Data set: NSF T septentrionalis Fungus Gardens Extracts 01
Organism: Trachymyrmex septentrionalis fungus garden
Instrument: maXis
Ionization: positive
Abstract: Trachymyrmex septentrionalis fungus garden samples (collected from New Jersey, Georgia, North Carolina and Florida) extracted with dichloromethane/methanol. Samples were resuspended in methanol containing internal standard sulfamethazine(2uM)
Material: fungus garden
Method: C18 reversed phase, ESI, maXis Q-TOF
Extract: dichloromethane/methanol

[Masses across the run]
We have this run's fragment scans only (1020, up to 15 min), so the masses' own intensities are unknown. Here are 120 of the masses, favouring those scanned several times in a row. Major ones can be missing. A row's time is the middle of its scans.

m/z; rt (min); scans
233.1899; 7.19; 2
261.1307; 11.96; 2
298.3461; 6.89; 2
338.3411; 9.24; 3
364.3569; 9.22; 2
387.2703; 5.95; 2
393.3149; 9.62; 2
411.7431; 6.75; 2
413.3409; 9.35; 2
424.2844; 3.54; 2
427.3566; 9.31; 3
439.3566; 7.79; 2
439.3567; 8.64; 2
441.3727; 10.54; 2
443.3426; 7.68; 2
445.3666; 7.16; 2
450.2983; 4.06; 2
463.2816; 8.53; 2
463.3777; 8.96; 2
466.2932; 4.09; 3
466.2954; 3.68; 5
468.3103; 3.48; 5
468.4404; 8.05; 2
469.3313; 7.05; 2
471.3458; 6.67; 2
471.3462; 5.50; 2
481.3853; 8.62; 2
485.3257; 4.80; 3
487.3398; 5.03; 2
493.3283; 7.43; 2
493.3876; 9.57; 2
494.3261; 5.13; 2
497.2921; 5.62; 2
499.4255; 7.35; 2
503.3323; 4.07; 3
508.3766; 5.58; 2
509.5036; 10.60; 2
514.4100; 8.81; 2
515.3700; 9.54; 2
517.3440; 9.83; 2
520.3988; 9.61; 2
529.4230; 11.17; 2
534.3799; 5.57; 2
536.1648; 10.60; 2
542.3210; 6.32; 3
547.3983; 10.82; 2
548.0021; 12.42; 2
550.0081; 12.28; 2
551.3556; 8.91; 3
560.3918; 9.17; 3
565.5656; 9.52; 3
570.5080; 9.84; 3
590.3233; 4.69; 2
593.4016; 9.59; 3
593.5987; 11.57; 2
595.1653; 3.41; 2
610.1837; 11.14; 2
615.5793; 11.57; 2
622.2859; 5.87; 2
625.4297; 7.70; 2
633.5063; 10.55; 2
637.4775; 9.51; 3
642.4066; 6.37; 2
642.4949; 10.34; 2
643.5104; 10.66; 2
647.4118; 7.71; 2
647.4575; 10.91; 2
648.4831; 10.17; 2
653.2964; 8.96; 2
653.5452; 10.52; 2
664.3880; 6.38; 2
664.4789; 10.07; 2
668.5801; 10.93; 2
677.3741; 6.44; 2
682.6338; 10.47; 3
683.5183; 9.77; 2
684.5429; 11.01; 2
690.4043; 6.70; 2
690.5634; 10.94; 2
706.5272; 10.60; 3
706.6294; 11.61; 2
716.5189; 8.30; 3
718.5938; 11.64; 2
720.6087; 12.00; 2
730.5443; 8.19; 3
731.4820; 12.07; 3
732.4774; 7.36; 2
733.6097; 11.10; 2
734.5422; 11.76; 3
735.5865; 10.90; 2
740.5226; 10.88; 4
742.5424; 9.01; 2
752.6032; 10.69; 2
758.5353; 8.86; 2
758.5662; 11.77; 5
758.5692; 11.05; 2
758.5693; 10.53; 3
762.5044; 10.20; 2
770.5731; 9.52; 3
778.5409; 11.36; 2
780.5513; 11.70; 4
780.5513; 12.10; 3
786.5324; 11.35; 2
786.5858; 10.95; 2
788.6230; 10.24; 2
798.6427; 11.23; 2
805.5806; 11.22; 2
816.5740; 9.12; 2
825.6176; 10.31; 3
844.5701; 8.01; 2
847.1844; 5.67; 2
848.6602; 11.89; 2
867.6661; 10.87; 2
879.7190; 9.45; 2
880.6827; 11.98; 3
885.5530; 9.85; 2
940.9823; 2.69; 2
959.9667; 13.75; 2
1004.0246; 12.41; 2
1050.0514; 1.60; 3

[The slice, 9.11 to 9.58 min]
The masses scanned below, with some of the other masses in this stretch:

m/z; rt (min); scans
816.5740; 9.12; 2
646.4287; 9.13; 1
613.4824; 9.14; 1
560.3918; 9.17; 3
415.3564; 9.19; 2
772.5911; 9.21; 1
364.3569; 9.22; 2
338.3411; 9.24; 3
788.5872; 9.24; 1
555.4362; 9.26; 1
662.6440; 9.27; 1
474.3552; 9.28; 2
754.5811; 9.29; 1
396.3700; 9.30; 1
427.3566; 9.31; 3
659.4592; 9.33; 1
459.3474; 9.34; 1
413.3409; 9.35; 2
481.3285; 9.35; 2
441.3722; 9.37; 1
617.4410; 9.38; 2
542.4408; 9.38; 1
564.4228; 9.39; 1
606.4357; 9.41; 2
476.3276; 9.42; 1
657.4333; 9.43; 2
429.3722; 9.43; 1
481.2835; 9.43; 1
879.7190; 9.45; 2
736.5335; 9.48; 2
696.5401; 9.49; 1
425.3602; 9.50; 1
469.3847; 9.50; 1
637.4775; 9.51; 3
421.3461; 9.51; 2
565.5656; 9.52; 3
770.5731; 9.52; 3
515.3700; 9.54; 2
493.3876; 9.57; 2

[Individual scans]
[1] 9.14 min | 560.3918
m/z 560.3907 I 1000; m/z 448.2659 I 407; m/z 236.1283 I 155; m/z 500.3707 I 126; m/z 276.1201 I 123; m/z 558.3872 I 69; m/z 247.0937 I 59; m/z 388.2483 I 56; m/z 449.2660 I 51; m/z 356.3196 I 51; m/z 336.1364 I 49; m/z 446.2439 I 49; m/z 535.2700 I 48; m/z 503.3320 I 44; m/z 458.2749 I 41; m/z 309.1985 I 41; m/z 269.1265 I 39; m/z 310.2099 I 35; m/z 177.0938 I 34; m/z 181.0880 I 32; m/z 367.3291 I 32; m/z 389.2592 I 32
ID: C31H55NNaO6+; most likely C31H55NO6 as [M+Na]+. No structure assigned. This scan alone may not settle the call. (p = 0.78).
Annotated peaks:
  m/z 560.3907 C31H55NNaO6+ (precursor)
  m/z 503.3320 C28H48NaO6+
  m/z 500.3707 C29H51NNaO4+
  m/z 448.2659 C23H39NNaO6+
  m/z 276.1201 C13H19NNaO4+
  m/z 247.0937 C12H16NaO4+
  m/z 236.1283 C13H18NO3+

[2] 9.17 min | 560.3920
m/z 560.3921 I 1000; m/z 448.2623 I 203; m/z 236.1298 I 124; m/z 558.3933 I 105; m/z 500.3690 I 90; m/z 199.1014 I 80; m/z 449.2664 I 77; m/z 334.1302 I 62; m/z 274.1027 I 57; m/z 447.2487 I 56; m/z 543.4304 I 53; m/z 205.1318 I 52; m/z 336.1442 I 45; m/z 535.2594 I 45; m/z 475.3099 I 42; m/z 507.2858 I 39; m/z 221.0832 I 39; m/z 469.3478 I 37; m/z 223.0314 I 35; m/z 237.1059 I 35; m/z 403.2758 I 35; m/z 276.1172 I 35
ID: Tentative composition C31H55NNaO6+. This scan alone may not settle the call.

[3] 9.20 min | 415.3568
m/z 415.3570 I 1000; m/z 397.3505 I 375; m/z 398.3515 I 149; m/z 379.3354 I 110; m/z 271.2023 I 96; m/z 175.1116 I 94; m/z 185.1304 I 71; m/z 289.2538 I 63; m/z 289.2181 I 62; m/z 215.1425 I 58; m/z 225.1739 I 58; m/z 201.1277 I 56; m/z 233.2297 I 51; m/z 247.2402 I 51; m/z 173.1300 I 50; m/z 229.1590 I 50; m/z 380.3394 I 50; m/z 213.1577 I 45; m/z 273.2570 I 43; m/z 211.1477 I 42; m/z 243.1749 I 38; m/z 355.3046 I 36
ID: Tentative composition C28H47O2+.

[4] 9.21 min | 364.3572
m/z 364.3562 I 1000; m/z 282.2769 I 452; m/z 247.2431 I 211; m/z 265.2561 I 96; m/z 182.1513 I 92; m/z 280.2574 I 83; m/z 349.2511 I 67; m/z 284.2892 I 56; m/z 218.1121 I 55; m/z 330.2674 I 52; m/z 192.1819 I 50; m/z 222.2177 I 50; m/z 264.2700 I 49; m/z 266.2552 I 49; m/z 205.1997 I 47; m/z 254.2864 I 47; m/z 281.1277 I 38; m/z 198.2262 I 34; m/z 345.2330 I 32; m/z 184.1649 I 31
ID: Tentative composition C24H46NO+. This scan alone may not settle the call.

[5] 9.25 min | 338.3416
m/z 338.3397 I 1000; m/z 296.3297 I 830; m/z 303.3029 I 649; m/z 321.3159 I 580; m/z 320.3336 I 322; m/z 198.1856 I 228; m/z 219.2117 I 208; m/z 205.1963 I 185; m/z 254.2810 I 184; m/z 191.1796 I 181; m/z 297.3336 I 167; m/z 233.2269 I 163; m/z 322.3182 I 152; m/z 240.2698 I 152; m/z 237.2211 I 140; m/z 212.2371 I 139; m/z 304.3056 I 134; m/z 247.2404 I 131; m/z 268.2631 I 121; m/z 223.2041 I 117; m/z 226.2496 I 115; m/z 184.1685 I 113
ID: Tentatively the lipid FA 22:1 amide (C22H43NO, [M+H]+). (p = 0.66).
Annotated peaks:
  m/z 338.3397 C22H44NO+ (precursor)
  m/z 321.3159 C22H41O+
  m/z 303.3029 C22H39+
  m/z 296.3297 C20H42N+
  m/z 268.2631 C17H34NO+
  m/z 237.2211 C16H29O+
  m/z 212.2371 C14H30N+
  m/z 198.1856 C12H24NO+
  m/z 184.1685 C11H22NO+

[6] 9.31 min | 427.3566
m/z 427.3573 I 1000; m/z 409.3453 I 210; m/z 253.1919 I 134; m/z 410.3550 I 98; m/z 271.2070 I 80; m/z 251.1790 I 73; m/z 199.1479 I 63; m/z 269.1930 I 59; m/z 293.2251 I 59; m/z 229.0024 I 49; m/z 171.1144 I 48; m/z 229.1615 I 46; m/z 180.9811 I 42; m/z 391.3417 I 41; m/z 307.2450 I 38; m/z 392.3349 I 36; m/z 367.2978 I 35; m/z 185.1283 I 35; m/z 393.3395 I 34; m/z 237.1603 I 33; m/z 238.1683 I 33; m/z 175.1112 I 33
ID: Ion formula C29H47O2+; adduct and structure open.

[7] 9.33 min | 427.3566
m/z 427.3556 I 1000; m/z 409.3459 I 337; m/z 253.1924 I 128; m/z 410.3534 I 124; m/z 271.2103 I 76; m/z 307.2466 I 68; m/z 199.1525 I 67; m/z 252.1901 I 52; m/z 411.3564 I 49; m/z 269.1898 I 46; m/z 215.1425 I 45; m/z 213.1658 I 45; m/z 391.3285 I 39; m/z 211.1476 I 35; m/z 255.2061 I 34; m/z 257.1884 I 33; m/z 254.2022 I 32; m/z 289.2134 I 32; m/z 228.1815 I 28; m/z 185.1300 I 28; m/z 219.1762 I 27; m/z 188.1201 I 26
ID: Ion formula C29H47O2+; adduct and structure open. (p = 0.99). Likely class: Steroids and steroid derivatives.
Annotated peaks:
  m/z 427.3556 C29H47O2+ (precursor)
  m/z 410.3534 C29H46O+•
  m/z 409.3459 C29H45O+
  m/z 269.1898 C19H25O+
  m/z 215.1425 C15H19O+
  m/z 211.1476 C16H19+

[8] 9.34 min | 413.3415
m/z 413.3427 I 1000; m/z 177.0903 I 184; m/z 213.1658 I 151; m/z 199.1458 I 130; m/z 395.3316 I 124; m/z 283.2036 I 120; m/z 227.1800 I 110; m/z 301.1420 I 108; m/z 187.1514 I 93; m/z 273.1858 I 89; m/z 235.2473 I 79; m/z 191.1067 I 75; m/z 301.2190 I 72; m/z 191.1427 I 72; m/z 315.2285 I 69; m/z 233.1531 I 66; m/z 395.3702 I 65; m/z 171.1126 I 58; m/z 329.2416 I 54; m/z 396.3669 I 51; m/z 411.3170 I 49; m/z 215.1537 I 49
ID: Ion formula C28H45O2+; adduct and structure open.

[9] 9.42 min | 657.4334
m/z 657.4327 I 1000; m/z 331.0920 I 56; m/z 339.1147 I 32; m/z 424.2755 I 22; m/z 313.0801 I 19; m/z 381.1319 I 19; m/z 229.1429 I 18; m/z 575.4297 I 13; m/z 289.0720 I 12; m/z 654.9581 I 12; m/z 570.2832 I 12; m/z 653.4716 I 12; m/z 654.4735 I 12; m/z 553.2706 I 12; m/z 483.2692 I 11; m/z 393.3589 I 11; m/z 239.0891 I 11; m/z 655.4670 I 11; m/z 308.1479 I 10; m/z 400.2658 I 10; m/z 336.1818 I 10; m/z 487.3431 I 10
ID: Tentative composition C37H62NaO8+. Another ion of the same compound would help confirm this.

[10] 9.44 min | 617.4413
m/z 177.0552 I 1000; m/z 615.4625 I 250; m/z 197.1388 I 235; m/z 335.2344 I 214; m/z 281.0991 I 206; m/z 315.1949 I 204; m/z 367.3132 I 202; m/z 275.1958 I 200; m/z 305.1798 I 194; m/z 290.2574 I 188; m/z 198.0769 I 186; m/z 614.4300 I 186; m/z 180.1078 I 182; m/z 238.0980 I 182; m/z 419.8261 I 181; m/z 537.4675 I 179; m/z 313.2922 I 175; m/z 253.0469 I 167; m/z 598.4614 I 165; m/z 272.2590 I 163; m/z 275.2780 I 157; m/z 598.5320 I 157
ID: Tentative composition C37H61O7+. Another ion of the same compound would help confirm this. Much of the strong signal is not assigned to this ion.

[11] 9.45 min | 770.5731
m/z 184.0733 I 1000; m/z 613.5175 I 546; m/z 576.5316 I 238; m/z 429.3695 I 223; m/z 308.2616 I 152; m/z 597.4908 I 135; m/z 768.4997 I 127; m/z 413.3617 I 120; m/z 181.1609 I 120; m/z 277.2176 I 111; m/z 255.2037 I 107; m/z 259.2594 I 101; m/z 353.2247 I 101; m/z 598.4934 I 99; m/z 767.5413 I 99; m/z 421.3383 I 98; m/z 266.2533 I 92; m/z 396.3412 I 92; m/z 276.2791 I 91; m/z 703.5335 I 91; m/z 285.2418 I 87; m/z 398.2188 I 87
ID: Tentative composition C43H81NO8P+. This scan alone may not settle the call. (p = 0.77).
Annotated peaks:
  m/z 613.5175 C40H69O4+
  m/z 598.4934 C35H69NO4P+
  m/z 413.3617 C25H49O4+
  m/z 285.2418 C17H33O3+
  m/z 184.0733 C5H15NO4P+

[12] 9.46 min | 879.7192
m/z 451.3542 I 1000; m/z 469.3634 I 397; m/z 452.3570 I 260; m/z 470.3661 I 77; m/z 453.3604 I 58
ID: Tentative composition C58H96NaO4+. (p = 0.88). Likely class: Steroids and steroid derivatives.
Annotated peaks:
  m/z 469.3634 C29H50NaO3+
  m/z 451.3542 C29H48NaO2+

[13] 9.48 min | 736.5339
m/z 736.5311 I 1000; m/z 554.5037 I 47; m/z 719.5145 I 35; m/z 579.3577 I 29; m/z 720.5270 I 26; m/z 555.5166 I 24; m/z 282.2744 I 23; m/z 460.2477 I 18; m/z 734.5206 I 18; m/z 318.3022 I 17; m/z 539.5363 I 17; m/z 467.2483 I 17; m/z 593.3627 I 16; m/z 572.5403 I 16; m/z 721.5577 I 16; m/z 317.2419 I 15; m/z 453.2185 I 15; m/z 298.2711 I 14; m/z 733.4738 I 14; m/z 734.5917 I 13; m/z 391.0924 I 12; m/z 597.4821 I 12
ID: Tentative composition C40H75NNaO9+. Another ion of the same compound would help confirm this.

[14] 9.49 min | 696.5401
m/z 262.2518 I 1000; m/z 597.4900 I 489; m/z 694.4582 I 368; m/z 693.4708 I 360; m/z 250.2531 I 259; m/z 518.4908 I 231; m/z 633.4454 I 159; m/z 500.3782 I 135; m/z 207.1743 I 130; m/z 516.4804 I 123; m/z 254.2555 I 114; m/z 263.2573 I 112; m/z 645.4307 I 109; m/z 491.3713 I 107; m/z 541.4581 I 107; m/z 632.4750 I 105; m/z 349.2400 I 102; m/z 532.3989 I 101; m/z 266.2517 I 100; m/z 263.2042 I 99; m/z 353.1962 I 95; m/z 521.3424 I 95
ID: Ion formula C40H74NO8+; adduct and structure open. (p = 0.94). Likely class: Sphingolipids.
Annotated peaks:
  m/z 597.4900 C39H65O4+
  m/z 518.4908 C34H64NO2+
  m/z 491.3713 C30H51O5+
  m/z 353.1962 C19H29O6+
  m/z 349.2400 C24H31NO+•
  m/z 262.2518 C18H32N+
  m/z 250.2531 C17H32N+
  m/z 207.1743 C14H23O+

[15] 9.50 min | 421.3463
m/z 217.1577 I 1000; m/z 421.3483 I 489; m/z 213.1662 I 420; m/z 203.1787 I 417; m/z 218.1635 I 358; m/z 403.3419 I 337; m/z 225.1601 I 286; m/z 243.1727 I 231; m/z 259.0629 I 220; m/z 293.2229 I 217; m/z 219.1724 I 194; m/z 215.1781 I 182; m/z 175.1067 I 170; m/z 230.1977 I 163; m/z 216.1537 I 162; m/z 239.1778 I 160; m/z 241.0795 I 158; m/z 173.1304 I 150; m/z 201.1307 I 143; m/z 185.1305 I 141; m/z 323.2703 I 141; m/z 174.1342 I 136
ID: Tentative composition C30H45O+.

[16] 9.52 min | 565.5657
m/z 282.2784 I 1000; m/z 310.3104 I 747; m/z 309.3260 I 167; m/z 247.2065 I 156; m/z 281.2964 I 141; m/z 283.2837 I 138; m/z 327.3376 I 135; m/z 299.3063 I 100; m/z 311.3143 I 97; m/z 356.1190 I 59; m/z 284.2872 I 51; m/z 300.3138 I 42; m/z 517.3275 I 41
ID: [M+H]+ of C36H72N2O2; probably N-[2-(hexadecanoylamino)ethyl]octadecanamide, CCCCCCCCCCCCCCCCCC(=O)NCCNC(=O)CCCCCCCCCCCCCCC or a near isomer. (p = 0.71).
Annotated peaks:
  m/z 327.3376 C20H43N2O+
  m/z 310.3104 C20H40NO+
  m/z 309.3260 C20H41N2+
  m/z 299.3063 C18H39N2O+
  m/z 282.2784 C18H36NO+
  m/z 247.2065 C17H27O+

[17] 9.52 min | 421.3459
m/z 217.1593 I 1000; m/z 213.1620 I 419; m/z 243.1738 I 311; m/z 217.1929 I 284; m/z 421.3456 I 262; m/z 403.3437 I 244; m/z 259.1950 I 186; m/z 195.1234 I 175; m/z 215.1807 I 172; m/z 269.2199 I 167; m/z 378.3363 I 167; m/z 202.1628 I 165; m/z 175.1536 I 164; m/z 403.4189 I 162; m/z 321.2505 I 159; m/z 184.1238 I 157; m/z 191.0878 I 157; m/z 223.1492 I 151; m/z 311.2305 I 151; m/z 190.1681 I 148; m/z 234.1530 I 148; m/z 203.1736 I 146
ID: Tentative composition C30H45O+.

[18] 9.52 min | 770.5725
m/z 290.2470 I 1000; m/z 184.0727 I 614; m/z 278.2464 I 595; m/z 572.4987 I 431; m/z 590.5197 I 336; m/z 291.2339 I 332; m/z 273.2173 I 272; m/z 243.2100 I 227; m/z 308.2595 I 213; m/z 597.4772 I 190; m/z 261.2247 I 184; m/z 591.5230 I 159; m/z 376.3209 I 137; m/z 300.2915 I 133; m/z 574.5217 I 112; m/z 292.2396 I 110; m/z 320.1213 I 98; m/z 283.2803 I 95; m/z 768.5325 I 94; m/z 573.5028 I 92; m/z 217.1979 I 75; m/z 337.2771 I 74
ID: Level 4: C43H81NO8P+.
Annotated peaks:
  m/z 376.3209 C24H42NO2+
  m/z 308.2595 C19H34NO2+
  m/z 290.2470 C19H32NO+
  m/z 278.2464 C18H32NO+
  m/z 243.2100 C18H27+
  m/z 184.0727 C5H15NO4P+

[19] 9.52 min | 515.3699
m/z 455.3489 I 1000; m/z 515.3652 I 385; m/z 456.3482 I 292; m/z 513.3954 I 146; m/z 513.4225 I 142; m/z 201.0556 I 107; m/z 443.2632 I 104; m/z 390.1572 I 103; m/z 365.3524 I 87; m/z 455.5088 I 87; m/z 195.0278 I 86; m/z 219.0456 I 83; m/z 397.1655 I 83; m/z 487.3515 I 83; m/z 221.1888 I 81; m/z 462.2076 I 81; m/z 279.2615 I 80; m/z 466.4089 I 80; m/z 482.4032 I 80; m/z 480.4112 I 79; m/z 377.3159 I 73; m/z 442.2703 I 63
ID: C30H52NaO5+; most likely C30H52O5 as [M+Na]+. No structure assigned. This scan alone may not settle the call. (p = 0.74).
Chance of each structure for C30H52O5 [M+Na]+:
  25-acetoxy-ergosta-3beta,5alpha,6beta-triol, CC(=O)OC(C)(C)C(C)CCC(C)C1CCC2C3CC(O)C4(O)CC(O)CCC4(C)C3CCC12C 0.14
  CC(=O)OC(C)(C)C(C)CCC(C)C1CCC2C3CC(O)C4CC(O)CCC4(C)C3(O)CCC12C 0.04
  other 0.82
Annotated peaks:
  m/z 515.3652 C30H52NaO5+ (precursor)
  m/z 455.3489 C28H48NaO3+
  m/z 221.1888 C15H25O+

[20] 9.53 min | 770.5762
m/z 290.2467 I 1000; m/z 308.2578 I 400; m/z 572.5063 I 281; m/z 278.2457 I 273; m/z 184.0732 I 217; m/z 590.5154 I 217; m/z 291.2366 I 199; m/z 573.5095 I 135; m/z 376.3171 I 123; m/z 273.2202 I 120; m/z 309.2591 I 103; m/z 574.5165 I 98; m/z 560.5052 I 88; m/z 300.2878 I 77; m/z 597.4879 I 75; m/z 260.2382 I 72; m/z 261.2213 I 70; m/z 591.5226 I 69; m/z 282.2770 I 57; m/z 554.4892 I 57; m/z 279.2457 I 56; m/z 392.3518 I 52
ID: Likely the lipid HexCer 37:3;O4 (C43H79NO10, [M+H]+). (p = 0.86).
Annotated peaks:
  m/z 590.5154 C37H68NO4+
  m/z 560.5052 C36H66NO3+
  m/z 392.3518 C25H46NO2+
  m/z 308.2578 C19H34NO2+
  m/z 290.2467 C19H32NO+
  m/z 273.2202 C19H29O+
  m/z 261.2213 C18H29O+
  m/z 260.2382 C18H30N+

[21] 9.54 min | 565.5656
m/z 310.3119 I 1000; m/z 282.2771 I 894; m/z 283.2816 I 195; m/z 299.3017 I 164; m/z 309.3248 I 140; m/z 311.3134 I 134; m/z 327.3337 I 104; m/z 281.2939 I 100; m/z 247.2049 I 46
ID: Ion formula C36H73N2O2+; adduct and structure open. This scan alone may not settle the call.

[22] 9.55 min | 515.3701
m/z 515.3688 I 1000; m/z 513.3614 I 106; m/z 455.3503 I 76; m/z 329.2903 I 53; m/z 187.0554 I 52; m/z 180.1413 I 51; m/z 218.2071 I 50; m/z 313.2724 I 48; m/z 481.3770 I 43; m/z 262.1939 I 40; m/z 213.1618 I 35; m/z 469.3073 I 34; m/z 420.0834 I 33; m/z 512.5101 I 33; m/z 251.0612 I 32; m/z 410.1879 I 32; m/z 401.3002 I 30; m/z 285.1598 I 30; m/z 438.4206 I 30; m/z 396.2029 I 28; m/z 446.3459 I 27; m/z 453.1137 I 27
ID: Tentative composition C30H52NaO5+. This scan alone may not settle the call.

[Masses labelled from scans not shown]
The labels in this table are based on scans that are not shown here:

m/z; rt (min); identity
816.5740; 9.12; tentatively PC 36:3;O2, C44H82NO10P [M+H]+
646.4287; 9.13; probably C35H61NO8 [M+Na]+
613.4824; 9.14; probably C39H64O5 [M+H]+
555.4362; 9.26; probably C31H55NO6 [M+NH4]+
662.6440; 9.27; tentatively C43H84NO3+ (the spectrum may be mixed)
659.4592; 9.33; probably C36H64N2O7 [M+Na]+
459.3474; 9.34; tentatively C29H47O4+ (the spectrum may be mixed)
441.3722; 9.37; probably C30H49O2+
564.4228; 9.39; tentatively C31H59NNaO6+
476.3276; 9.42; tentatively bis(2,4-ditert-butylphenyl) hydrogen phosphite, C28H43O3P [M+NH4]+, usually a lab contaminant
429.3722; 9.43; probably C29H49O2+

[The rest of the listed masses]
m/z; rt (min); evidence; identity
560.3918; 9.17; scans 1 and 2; probably C31H55NO6 [M+Na]+
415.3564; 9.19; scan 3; tentatively C28H47O2+
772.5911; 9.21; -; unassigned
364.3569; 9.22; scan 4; tentatively C24H46NO+
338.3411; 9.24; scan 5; tentatively FA 22:1 amide, C22H43NO [M+H]+, usually a lab contaminant
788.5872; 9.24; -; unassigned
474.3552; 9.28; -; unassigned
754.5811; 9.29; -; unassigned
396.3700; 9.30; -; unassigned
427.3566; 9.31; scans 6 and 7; probably C29H47O2+
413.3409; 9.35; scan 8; probably C28H45O2+
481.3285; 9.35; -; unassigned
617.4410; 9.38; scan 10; tentatively C37H61O7+ (the spectrum may be mixed)
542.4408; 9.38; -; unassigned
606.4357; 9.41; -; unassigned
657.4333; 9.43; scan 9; tentatively C37H62NaO8+
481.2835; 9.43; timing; probably [M+Na]+ of the molecule that gives 476.3276 (C28H43O3P), usually a lab contaminant
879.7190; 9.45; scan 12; tentatively C58H96NaO4+
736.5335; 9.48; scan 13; tentatively C40H75NNaO9+
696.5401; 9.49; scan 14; C40H74NO8+
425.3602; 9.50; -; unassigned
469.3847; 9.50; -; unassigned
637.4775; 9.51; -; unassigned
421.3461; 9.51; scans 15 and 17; tentatively C30H45O+
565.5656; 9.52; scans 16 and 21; likely N-[2-(hexadecanoylamino)ethyl]octadecanamide or an isomer, C36H72N2O2 [M+H]+, usually a lab contaminant
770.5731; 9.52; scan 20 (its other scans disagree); likely HexCer 37:3;O4, C43H79NO10 [M+H]+
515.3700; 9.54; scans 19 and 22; probably C30H52O5 [M+Na]+
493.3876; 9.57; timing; probably [M+H]+ of the molecule that gives 515.3700 (C30H52O5)

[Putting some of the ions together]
- At 9.42 min, 2 masses probably come from one molecule, tentatively bis(2,4-ditert-butylphenyl) hydrogen phosphite (C28H43O3P), usually a lab contaminant: 476.3276 [M+NH4]+ and 481.2835 [M+Na]+.
- At 9.54 min, 2 masses probably come from one molecule, C30H52O5: 515.3700 [M+Na]+ and 493.3876 [M+H]+.